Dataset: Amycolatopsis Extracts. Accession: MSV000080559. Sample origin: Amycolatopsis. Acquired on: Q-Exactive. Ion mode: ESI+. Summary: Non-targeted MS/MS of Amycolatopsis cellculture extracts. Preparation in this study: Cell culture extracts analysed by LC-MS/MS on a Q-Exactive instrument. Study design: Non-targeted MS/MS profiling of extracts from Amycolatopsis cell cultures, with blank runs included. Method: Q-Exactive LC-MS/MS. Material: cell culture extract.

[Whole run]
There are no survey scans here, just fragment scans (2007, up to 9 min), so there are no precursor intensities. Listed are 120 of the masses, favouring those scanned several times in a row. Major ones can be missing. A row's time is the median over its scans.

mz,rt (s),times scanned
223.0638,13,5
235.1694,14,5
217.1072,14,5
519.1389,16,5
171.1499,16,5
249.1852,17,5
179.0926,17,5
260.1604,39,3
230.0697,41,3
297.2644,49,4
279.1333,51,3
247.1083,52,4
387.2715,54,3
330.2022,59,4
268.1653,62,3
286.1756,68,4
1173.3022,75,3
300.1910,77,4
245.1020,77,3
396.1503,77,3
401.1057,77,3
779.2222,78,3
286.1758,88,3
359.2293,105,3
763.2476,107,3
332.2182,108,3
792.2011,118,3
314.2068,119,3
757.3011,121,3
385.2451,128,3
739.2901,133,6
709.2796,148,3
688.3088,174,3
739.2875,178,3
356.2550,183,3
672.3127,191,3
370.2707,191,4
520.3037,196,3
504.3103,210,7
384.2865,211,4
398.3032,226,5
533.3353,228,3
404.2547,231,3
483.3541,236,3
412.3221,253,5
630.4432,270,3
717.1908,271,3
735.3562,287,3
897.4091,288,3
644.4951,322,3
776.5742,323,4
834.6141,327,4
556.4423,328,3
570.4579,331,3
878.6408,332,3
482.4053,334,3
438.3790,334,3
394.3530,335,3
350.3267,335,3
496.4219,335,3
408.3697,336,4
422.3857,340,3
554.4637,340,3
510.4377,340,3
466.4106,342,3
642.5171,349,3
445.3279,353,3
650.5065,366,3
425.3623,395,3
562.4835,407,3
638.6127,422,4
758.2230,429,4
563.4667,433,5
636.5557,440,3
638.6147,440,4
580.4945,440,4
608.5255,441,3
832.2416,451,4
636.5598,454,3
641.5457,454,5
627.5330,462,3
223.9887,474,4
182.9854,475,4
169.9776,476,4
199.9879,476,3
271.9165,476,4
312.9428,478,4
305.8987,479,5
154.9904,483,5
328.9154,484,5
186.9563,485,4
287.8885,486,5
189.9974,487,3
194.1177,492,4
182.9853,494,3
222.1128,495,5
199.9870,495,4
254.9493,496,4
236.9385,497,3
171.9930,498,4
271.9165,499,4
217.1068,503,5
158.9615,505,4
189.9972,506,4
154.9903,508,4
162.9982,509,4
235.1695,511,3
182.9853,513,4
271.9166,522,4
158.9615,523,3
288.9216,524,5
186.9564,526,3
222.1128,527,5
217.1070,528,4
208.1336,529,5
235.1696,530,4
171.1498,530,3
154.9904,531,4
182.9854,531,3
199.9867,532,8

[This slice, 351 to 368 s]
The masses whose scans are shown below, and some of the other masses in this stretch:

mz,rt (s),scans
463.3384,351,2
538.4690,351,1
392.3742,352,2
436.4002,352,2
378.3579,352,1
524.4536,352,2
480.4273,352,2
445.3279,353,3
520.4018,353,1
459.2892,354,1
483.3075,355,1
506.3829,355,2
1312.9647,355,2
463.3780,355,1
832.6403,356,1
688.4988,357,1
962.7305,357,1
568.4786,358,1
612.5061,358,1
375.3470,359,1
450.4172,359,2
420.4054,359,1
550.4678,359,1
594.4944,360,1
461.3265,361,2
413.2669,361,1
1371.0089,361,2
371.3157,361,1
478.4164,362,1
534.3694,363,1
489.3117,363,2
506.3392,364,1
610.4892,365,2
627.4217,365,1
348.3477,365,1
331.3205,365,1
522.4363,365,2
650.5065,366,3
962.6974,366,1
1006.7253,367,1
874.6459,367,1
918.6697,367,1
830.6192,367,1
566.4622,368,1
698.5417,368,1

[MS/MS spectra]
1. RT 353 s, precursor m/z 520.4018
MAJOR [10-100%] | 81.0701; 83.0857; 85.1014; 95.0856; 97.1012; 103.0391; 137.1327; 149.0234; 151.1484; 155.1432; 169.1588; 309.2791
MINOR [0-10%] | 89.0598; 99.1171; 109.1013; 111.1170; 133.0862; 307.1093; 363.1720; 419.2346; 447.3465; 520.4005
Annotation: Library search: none. Ranked ion formulas (unconfirmed): C31H54NO5+, score 0.37. Fragments with one fitting formula: 151.1484 C11H19+, 137.1327 C10H17+, 133.0862 C6H13O3+, 111.1170 C8H15+, 109.1013 C8H13+, 103.0391 C4H7O3+, 99.1171 C7H15+, 97.1012 C7H13+, 95.0856 C7H11+, 89.0598 C4H9O2+, 85.1014 C6H13+, 83.0857 C6H11+, 81.0701 C6H9+.

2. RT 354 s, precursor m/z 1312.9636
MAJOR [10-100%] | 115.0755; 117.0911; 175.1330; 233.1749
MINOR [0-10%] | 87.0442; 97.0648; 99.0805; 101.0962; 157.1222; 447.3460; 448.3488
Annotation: [M+NH4]+ of C66H134O23; best candidate, uncertain: CC(O)COC(C)COC(C)COC(C)COC(C)COC(C)COC(C)COC(C)COC(C)COC(C)COC(C)COC(C)COC(C)COC(C)COC(C)COC(C)COC(C)COC(C)COC(C)COC(C)COC(C)COC(C)CO. Confidence 0.64.
Structure candidates for C66H134O23 [M+NH4]+, most likely first: 0.64 CC(O)COC(C)COC(C)COC(C)COC(C)COC(C)COC(C)COC(C)COC(C)COC(C)COC(C)COC(C)COC(C)COC(C)COC(C)COC(C)COC(C)COC(C)COC(C)COC(C)COC(C)COC(C)CO; 0.36 none of these
Peaks: 87.0442 = C4H7O2+; 97.0648 = C6H9O+; 99.0805 = C6H11O+; 101.0962 = C6H13O+; 115.0755 = C6H11O2+; 117.0911 = C6H13O2+; 175.1330 = C9H19O3+; 233.1749 = C12H25O4+; 447.3460 = C28H47O4+

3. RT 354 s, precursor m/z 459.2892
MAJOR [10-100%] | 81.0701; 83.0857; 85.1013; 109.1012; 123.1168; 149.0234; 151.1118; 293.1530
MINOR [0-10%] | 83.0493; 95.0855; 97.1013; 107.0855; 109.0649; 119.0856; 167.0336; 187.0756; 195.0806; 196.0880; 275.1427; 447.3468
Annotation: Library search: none. Ranked ion formulas (unconfirmed): C31H39O3+, score 0.59; C23H43N2O5S+, score 0.15. If C31H39O3+: fragment formulas: 293.1530 C20H21O2+, 275.1427 C20H19O+, 187.0756 C12H11O2+, 151.1118 C10H15O+, 149.0234 C8H5O3+, 123.1168 C9H15+, 109.1012 C8H13+, 109.0649 C7H9O+, 107.0855 C8H11+, 97.1013 C7H13+, 95.0855 C7H11+, 85.1013 C6H13+, 83.0857 C6H11+, 83.0493 C5H7O+, 81.0701 C6H9+.

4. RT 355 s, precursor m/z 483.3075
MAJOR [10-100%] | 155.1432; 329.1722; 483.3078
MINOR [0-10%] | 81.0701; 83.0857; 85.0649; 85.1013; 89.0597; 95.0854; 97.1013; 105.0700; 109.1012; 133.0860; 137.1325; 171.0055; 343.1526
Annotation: Tentative composition C28H44NaO5+. This ion alone may not settle the call. Confidence 0.79.
Peaks: 81.0701 = C6H9+; 83.0857 = C6H11+; 85.0649 = C5H9O+; 85.1013 = C6H13+; 95.0854 = C7H11+; 97.1013 = C7H13+; 137.1325 = C10H17+; 155.1432 = C10H19O+; 329.1722 = C18H26NaO4+ (C10H18O lost); 343.1526 = C18H24NaO5+ (C10H20 lost); 483.3078 = precursor

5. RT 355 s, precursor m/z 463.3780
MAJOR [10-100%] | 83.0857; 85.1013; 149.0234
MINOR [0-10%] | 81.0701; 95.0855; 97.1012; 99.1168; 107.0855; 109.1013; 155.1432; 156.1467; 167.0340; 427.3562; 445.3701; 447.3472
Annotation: Tentative composition C29H51O4+. This ion alone may not settle the call. Confidence 0.87.
Peaks: 81.0701 = C6H9+; 83.0857 = C6H11+; 85.1013 = C6H13+; 95.0855 = C7H11+; 97.1012 = C7H13+; 149.0234 = C8H5O3+; 167.0340 = C8H7O4+; 427.3562 = C29H47O2+ (2 H2O lost); 445.3701 = C29H49O3+ (H2O lost); 447.3472 = C28H47O4+ (CH4 lost)

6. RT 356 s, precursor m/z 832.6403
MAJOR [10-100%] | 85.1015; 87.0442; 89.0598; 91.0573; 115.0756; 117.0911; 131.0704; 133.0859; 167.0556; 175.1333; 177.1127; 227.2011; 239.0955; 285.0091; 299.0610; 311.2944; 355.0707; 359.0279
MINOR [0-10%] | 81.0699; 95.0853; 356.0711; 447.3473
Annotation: Reads as siloxane background ion. Confidence 0.95.

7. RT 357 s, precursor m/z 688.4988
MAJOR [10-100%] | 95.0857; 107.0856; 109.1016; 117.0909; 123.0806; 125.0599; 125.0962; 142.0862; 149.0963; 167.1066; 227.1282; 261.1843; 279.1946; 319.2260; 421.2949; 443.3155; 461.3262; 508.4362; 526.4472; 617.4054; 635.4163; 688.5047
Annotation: Composition C37H70NO10+; not identified further. This scan alone may not settle the call. Confidence 0.95.
Peaks: 95.0857 = C7H11+; 107.0856 = C8H11+; 109.1016 = C8H13+; 117.0909 = C6H13O2+; 123.0806 = C8H11O+; 125.0599 = C7H9O2+; 125.0962 = C8H13O+; 149.0963 = C10H13O+; 167.1066 = C10H15O2+; 227.1282 = C12H19O4+; 261.1843 = C17H25O2+; 279.1946 = C17H27O3+; 319.2260 = C20H31O3+; 508.4362 = C31H58NO4+ (C6H12O6 lost); 526.4472 = C31H60NO5+ (C6H10O5 lost); 688.5047 = precursor

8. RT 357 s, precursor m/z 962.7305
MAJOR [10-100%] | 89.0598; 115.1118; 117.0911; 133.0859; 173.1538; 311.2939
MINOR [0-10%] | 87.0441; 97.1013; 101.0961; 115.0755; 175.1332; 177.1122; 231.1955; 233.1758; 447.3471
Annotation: Tentative composition C49H104NO16+. Confidence 0.50.
Structure candidates for C49H100O16 [M+NH4]+, most likely first: 0.13 CCCCOCC(C)OCC(C)OCC(C)OCC(C)OCC(C)OCC(C)OCC(C)OCC(C)OCC(C)OCC(C)OCC(C)OCC(C)OCC(C)OCC(C)OCC(C)O (in silico); 0.87 none of these
Peaks: 87.0441 = C4H7O2+; 89.0598 = C4H9O2+; 101.0961 = C6H13O+; 115.0755 = C6H11O2+; 115.1118 = C7H15O+; 117.0911 = C6H13O2+; 133.0859 = C6H13O3+; 173.1538 = C10H21O2+; 175.1332 = C9H19O3+; 177.1122 = C8H17O4+; 231.1955 = C13H27O3+; 311.2939 = C20H39O2+; 447.3471 = C28H47O4+

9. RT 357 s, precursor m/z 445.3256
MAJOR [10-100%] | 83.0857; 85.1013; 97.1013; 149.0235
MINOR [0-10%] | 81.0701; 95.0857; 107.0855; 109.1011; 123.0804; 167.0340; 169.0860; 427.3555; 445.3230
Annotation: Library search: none. Formula: undetermined. Fragments with one fitting formula: 97.1013 C7H13+, 95.0857 C7H11+, 85.1013 C6H13+, 83.0857 C6H11+, 81.0701 C6H9+.

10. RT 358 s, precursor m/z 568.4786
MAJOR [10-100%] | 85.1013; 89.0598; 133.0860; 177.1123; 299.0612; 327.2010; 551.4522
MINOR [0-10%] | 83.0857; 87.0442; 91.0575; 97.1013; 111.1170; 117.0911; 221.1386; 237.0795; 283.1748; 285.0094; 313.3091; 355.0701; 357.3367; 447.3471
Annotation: [M+NH4]+ of C30H62O8; a weak lead is CCCCCCCCCCCCCCCCOCCOCCOCCOCCOCCOCCOCCO or something close to it. Confidence 0.69. Class: Organooxygen compounds.
Peaks: 83.0857 = C6H11+; 85.1013 = C6H13+; 97.1013 = C7H13+; 111.1170 = C8H15+; 117.0911 = C6H13O2+; 327.2010 = C14H31O8+; 551.4522 = C30H63O8+ (NH3 lost)

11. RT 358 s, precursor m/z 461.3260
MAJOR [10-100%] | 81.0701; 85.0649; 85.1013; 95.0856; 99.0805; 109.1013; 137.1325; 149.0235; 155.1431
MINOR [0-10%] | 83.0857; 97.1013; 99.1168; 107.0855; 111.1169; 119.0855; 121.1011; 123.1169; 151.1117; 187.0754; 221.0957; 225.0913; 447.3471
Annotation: Tentative composition C28H45O5+. This scan alone may not settle the call. Confidence 0.75.
Peaks: 81.0701 = C6H9+; 83.0857 = C6H11+; 85.0649 = C5H9O+; 85.1013 = C6H13+; 95.0856 = C7H11+; 97.1013 = C7H13+; 99.0805 = C6H11O+; 99.1168 = C7H15+; 109.1013 = C8H13+; 111.1169 = C8H15+; 123.1169 = C9H15+; 137.1325 = C10H17+; 149.0235 = C8H5O3+; 151.1117 = C10H15O+; 155.1431 = C10H19O+; 187.0754 = C12H11O2+; 221.0957 = C16H13O+; 225.0913 = C15H13O2+

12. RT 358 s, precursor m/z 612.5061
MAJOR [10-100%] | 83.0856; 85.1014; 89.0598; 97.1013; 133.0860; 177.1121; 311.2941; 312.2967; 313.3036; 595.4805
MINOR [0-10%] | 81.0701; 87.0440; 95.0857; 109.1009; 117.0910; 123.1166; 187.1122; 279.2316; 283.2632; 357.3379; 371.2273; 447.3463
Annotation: [M+NH4]+ of C32H66O9; a weak lead is CCCCCCCCCCCCCCCCOCCOCCOCCOCCOCCOCCOCCOCCO or something close to it. Confidence 0.51.
Peaks: 81.0701 = C6H9+; 83.0856 = C6H11+; 85.1014 = C6H13+; 87.0440 = C4H7O2+; 95.0857 = C7H11+; 97.1013 = C7H13+; 109.1009 = C8H13+; 117.0910 = C6H13O2+; 279.2316 = C18H31O2+; 283.2632 = C18H35O2+; 311.2941 = C20H39O2+; 371.2273 = C16H35O9+; 595.4805 = C32H67O9+ (NH3 lost)

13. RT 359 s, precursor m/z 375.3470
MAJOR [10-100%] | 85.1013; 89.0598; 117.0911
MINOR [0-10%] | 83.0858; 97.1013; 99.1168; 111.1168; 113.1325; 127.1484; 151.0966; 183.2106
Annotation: Likely formula C22H46O4 ([M+H]+, ion C22H47O4+). Confidence 0.99. Class: Organooxygen compounds.
Structure candidates for C22H46O4 [M+H]+, most likely first: 0.18 2-[2-(2-hexadecoxyethoxy)ethoxy]ethanol, CCCCCCCCCCCCCCCCOCCOCCOCCO; 0.13 CCCCCCCCCCCCCOCC(C)OCC(C)OCC(C)O (in silico); 0.03 1-(2-hexyldecoxy)-3-(2-hydroxypropoxy)propan-2-ol, CCCCCCCCC(CCCCCC)COCC(O)COCC(C)O; 0.66 none of these
Peaks: 85.1013 = C6H13+; 97.1013 = C7H13+; 99.1168 = C7H15+; 113.1325 = C8H17+; 117.0911 = C6H13O2+; 183.2106 = C13H27+ (C9H20O4 lost)

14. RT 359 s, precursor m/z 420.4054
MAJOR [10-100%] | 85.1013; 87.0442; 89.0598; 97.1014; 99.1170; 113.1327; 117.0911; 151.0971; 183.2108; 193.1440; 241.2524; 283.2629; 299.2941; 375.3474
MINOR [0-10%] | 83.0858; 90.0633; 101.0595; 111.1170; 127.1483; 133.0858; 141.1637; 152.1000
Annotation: Likely formula C24H50O4 ([M+NH4]+, ion C24H54NO4+). Confidence 0.85.
Structure candidates for C24H50O4 [M+NH4]+, most likely first: 0.14 CCCCCCCCCCCCCOCC(C)OCC(C)OCC(C)OCC (in silico); 0.03 CCCCCCCCCCCCCCCOCC(C)OCC(C)OCC(C)O (in silico); 0.83 none of these
Peaks: 83.0858 = C6H11+; 85.1013 = C6H13+; 87.0442 = C4H7O2+; 97.1014 = C7H13+; 99.1170 = C7H15+; 101.0595 = C5H9O2+; 111.1170 = C8H15+; 113.1327 = C8H17+; 117.0911 = C6H13O2+; 127.1483 = C9H19+; 141.1637 = C10H21+; 151.0971 = C6H15O4+; 183.2108 = C13H27+; 193.1440 = C9H21O4+; 375.3474 = C22H47O4+ (C2H7N lost)

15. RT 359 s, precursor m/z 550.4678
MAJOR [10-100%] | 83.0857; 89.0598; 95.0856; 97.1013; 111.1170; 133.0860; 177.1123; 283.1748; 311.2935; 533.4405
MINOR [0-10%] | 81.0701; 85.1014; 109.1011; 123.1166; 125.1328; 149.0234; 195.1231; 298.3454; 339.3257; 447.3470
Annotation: [M+NH4]+ of C30H60O7; a weak lead is CCCCCCCCC=CCCCCCCCCOCCOCCOCCOCCOCCOCCO or something close to it. Confidence 0.57. Class: Organooxygen compounds.
Peaks: 81.0701 = C6H9+; 83.0857 = C6H11+; 85.1014 = C6H13+; 95.0856 = C7H11+; 97.1013 = C7H13+; 109.1011 = C8H13+; 111.1170 = C8H15+; 125.1328 = C9H17+; 195.1231 = C8H19O5+; 283.1748 = C12H27O7+; 533.4405 = C30H61O7+ (NH3 lost)

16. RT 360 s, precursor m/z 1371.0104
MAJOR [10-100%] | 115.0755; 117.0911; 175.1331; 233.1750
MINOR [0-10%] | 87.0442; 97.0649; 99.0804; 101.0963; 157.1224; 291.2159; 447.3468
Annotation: [M+NH4]+ of C69H140O24, probably CC(O)COC(C)COC(C)COC(C)COC(C)COC(C)COC(C)COC(C)COC(C)COC(C)COC(C)COC(C)COC(C)COC(C)COC(C)COC(C)COC(C)COC(C)COC(C)COC(C)COC(C)COC(C)COC(C)CO. Confidence 0.72.
Structure candidates for C69H140O24 [M+NH4]+, most likely first: 0.72 CC(O)COC(C)COC(C)COC(C)COC(C)COC(C)COC(C)COC(C)COC(C)COC(C)COC(C)COC(C)COC(C)COC(C)COC(C)COC(C)COC(C)COC(C)COC(C)COC(C)COC(C)COC(C)COC(C)CO; 0.28 none of these
Peaks: 87.0442 = C4H7O2+; 97.0649 = C6H9O+; 99.0804 = C6H11O+; 101.0963 = C6H13O+; 115.0755 = C6H11O2+; 117.0911 = C6H13O2+; 157.1224 = C9H17O2+; 175.1331 = C9H19O3+; 233.1750 = C12H25O4+; 447.3468 = C28H47O4+

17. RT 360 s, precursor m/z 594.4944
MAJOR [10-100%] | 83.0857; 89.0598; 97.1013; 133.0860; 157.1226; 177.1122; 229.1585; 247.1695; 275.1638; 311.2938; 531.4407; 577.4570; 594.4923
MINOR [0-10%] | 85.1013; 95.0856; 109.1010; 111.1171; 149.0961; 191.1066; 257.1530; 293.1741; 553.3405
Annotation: Composition C32H68NO8+; not identified further. This ion alone may not settle the call. Confidence 0.91.
Peaks: 83.0857 = C6H11+; 85.1013 = C6H13+; 95.0856 = C7H11+; 97.1013 = C7H13+; 109.1010 = C8H13+; 111.1171 = C8H15+; 149.0961 = C10H13O+; 157.1226 = C9H17O2+; 191.1066 = C12H15O2+; 229.1585 = C16H21O+; 247.1695 = C16H23O2+; 257.1530 = C17H21O2+; 275.1638 = C17H23O3+; 293.1741 = C17H25O4+; 311.2938 = C20H39O2+; 594.4923 = precursor

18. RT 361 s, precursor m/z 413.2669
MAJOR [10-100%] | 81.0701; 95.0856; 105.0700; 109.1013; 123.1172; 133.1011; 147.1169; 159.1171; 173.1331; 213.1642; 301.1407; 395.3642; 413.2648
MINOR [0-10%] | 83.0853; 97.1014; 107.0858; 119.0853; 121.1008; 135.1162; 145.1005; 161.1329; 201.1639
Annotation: Likely formula C24H38O4 ([M+Na]+, ion C24H38NaO4+). Confidence 0.90.
Peaks: 81.0701 = C6H9+; 83.0853 = C6H11+; 95.0856 = C7H11+; 97.1014 = C7H13+; 105.0700 = C8H9+; 107.0858 = C8H11+; 109.1013 = C8H13+; 119.0853 = C9H11+; 121.1008 = C9H13+; 123.1172 = C9H15+; 133.1011 = C10H13+; 135.1162 = C10H15+; 145.1005 = C11H13+; 147.1169 = C11H15+; 159.1171 = C12H15+; 161.1329 = C12H17+; 173.1331 = C13H17+; 201.1639 = C15H21+; 213.1642 = C16H21+; 301.1407 = C16H22NaO4+ (C8H16 lost); 413.2648 = precursor

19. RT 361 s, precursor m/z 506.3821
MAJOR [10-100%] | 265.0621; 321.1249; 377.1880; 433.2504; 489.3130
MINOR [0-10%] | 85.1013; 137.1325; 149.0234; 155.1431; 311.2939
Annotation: Tentative composition C30H52NO5+. This scan alone may not settle the call. Some main peaks are unassigned, so the spectrum may be mixed.

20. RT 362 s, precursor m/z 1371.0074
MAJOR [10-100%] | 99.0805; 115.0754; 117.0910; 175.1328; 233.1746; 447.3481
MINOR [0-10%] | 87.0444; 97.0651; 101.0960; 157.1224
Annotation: [M+NH4]+ of C69H140O24, probably CC(O)COC(C)COC(C)COC(C)COC(C)COC(C)COC(C)COC(C)COC(C)COC(C)COC(C)COC(C)COC(C)COC(C)COC(C)COC(C)COC(C)COC(C)COC(C)COC(C)COC(C)COC(C)COC(C)CO. Confidence 0.72.
Structure candidates for C69H140O24 [M+NH4]+, most likely first: 0.72 CC(O)COC(C)COC(C)COC(C)COC(C)COC(C)COC(C)COC(C)COC(C)COC(C)COC(C)COC(C)COC(C)COC(C)COC(C)COC(C)COC(C)COC(C)COC(C)COC(C)COC(C)COC(C)COC(C)CO; 0.28 none of these
Peaks: 87.0444 = C4H7O2+; 97.0651 = C6H9O+; 99.0805 = C6H11O+; 101.0960 = C6H13O+; 115.0754 = C6H11O2+; 117.0910 = C6H13O2+; 175.1328 = C9H19O3+; 233.1746 = C12H25O4+; 447.3481 = C28H47O4+

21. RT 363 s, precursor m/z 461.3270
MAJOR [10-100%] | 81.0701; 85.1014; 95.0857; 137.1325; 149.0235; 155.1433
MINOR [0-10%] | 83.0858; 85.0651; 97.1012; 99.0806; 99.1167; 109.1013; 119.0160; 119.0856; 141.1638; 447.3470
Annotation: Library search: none. Ranked ion formulas (unconfirmed): C28H45O5+, score 0.75. If C28H45O5+: fragments: 155.1433 C10H19O+, 149.0235 C8H5O3+, 141.1638 C10H21+, 137.1325 C10H17+, 99.1167 C7H15+, 95.0857 C7H11+, 85.1014 C6H13+, 85.0651 C5H9O+, 83.0858 C6H11+, 81.0701 C6H9+.

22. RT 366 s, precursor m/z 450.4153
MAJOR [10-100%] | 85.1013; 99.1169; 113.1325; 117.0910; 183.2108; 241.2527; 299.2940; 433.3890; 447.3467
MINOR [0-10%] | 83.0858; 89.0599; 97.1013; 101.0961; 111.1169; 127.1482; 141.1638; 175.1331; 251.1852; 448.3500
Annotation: Likely formula C25H52O5 ([M+NH4]+, ion C25H56NO5+). Confidence 0.97.
Structure candidates for C25H52O5 [M+NH4]+, most likely first: 0.17 CCCCCCCCCCCCCOCC(C)OCC(C)OCC(C)OCC(C)O (in silico); 0.03 CC(C)CCCCCCCCCCOCC(C)OCC(C)OCC(C)OCC(C)O (in silico); 0.80 none of these
Peaks: 83.0858 = C6H11+; 85.1013 = C6H13+; 97.1013 = C7H13+; 99.1169 = C7H15+; 111.1169 = C8H15+; 113.1325 = C8H17+; 117.0910 = C6H13O2+; 127.1482 = C9H19+; 141.1638 = C10H21+; 175.1331 = C9H19O3+; 183.2108 = C13H27+; 241.2527 = C16H33O+; 433.3890 = C25H53O5+ (NH3 lost)

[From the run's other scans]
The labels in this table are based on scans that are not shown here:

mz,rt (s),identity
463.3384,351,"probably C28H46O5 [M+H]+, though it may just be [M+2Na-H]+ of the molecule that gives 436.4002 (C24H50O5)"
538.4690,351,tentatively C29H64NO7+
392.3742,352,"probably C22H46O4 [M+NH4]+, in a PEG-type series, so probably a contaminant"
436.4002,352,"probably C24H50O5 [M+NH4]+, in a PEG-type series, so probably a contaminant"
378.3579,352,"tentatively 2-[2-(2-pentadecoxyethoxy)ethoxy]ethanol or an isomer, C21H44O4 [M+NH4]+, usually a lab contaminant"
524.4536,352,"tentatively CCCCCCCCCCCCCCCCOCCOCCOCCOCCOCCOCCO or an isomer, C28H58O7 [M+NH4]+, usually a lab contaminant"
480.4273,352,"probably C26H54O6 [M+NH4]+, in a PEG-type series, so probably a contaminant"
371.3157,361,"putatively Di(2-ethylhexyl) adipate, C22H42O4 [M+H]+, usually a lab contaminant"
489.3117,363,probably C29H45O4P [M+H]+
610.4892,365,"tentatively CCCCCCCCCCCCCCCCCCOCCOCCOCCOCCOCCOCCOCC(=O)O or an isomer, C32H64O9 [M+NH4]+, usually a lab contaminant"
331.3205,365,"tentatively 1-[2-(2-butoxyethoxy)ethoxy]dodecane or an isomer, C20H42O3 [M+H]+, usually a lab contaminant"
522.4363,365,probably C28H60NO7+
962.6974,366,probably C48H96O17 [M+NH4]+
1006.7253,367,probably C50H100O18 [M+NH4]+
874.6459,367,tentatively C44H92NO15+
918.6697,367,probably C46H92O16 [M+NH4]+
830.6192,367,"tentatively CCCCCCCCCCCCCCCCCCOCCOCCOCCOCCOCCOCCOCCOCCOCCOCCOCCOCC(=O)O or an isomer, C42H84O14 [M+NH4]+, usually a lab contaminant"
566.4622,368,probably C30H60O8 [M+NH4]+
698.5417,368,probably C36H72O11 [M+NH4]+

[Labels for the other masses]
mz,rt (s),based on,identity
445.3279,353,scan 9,no label
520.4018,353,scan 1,no label
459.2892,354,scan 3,no label
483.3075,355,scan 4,tentatively C28H44NaO5+
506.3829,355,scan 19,tentatively C30H52NO5+ (the spectrum may be mixed)
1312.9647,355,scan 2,"tentatively CC(O)COC(C)COC(C)COC(C)COC(C)COC(C)COC(C)COC(C)COC(C)COC(C)COC(C)COC(C)COC(C)COC(C)COC(C)COC(C)COC(C)COC(C)COC(C)COC(C)COC(C)COC(C)CO, C66H134O23 [M+NH4]+, usually a lab contaminant"
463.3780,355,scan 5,tentatively C29H51O4+
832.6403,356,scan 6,probably a siloxane background ion
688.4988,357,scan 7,probably C37H70NO10+
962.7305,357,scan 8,tentatively C49H104NO16+
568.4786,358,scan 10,"tentatively CCCCCCCCCCCCCCCCOCCOCCOCCOCCOCCOCCOCCO or an isomer, C30H62O8 [M+NH4]+, usually a lab contaminant"
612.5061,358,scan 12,"tentatively CCCCCCCCCCCCCCCCOCCOCCOCCOCCOCCOCCOCCOCCO or an isomer, C32H66O9 [M+NH4]+, usually a lab contaminant"
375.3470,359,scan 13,probably C22H46O4 [M+H]+
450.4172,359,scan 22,probably C25H52O5 [M+NH4]+
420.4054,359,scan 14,"probably C24H50O4 [M+NH4]+, in a PEG-type series, so probably a contaminant"
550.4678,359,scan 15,"tentatively CCCCCCCCC=CCCCCCCCCOCCOCCOCCOCCOCCOCCO or an isomer, C30H60O7 [M+NH4]+, usually a lab contaminant"
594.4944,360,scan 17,probably C32H68NO8+
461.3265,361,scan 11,tentatively C28H45O5+
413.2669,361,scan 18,probably C24H38O4 [M+Na]+
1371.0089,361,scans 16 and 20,"likely CC(O)COC(C)COC(C)COC(C)COC(C)COC(C)COC(C)COC(C)COC(C)COC(C)COC(C)COC(C)COC(C)COC(C)COC(C)COC(C)COC(C)COC(C)COC(C)COC(C)COC(C)COC(C)COC(C)CO, C69H140O24 [M+NH4]+, usually a lab contaminant"
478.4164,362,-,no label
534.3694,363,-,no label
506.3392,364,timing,probably [M+NH4]+ of the molecule that gives 489.3117 (C29H45O4P)
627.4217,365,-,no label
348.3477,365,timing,"probably [M+NH4]+ of the molecule that gives 331.3205 (tentatively 1-[2-(2-butoxyethoxy)ethoxy]dodecane or an isomer), usually a lab contaminant"
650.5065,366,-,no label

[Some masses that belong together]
- At 363 s, 2 masses probably come from one molecule, C29H45O4P: 489.3117 [M+H]+ and 506.3392 [M+NH4]+.
- At 365 s, 2 masses probably come from one molecule, tentatively 1-[2-(2-butoxyethoxy)ethoxy]dodecane or an isomer (C20H42O3), usually a lab contaminant: 331.3205 [M+H]+ and 348.3477 [M+NH4]+.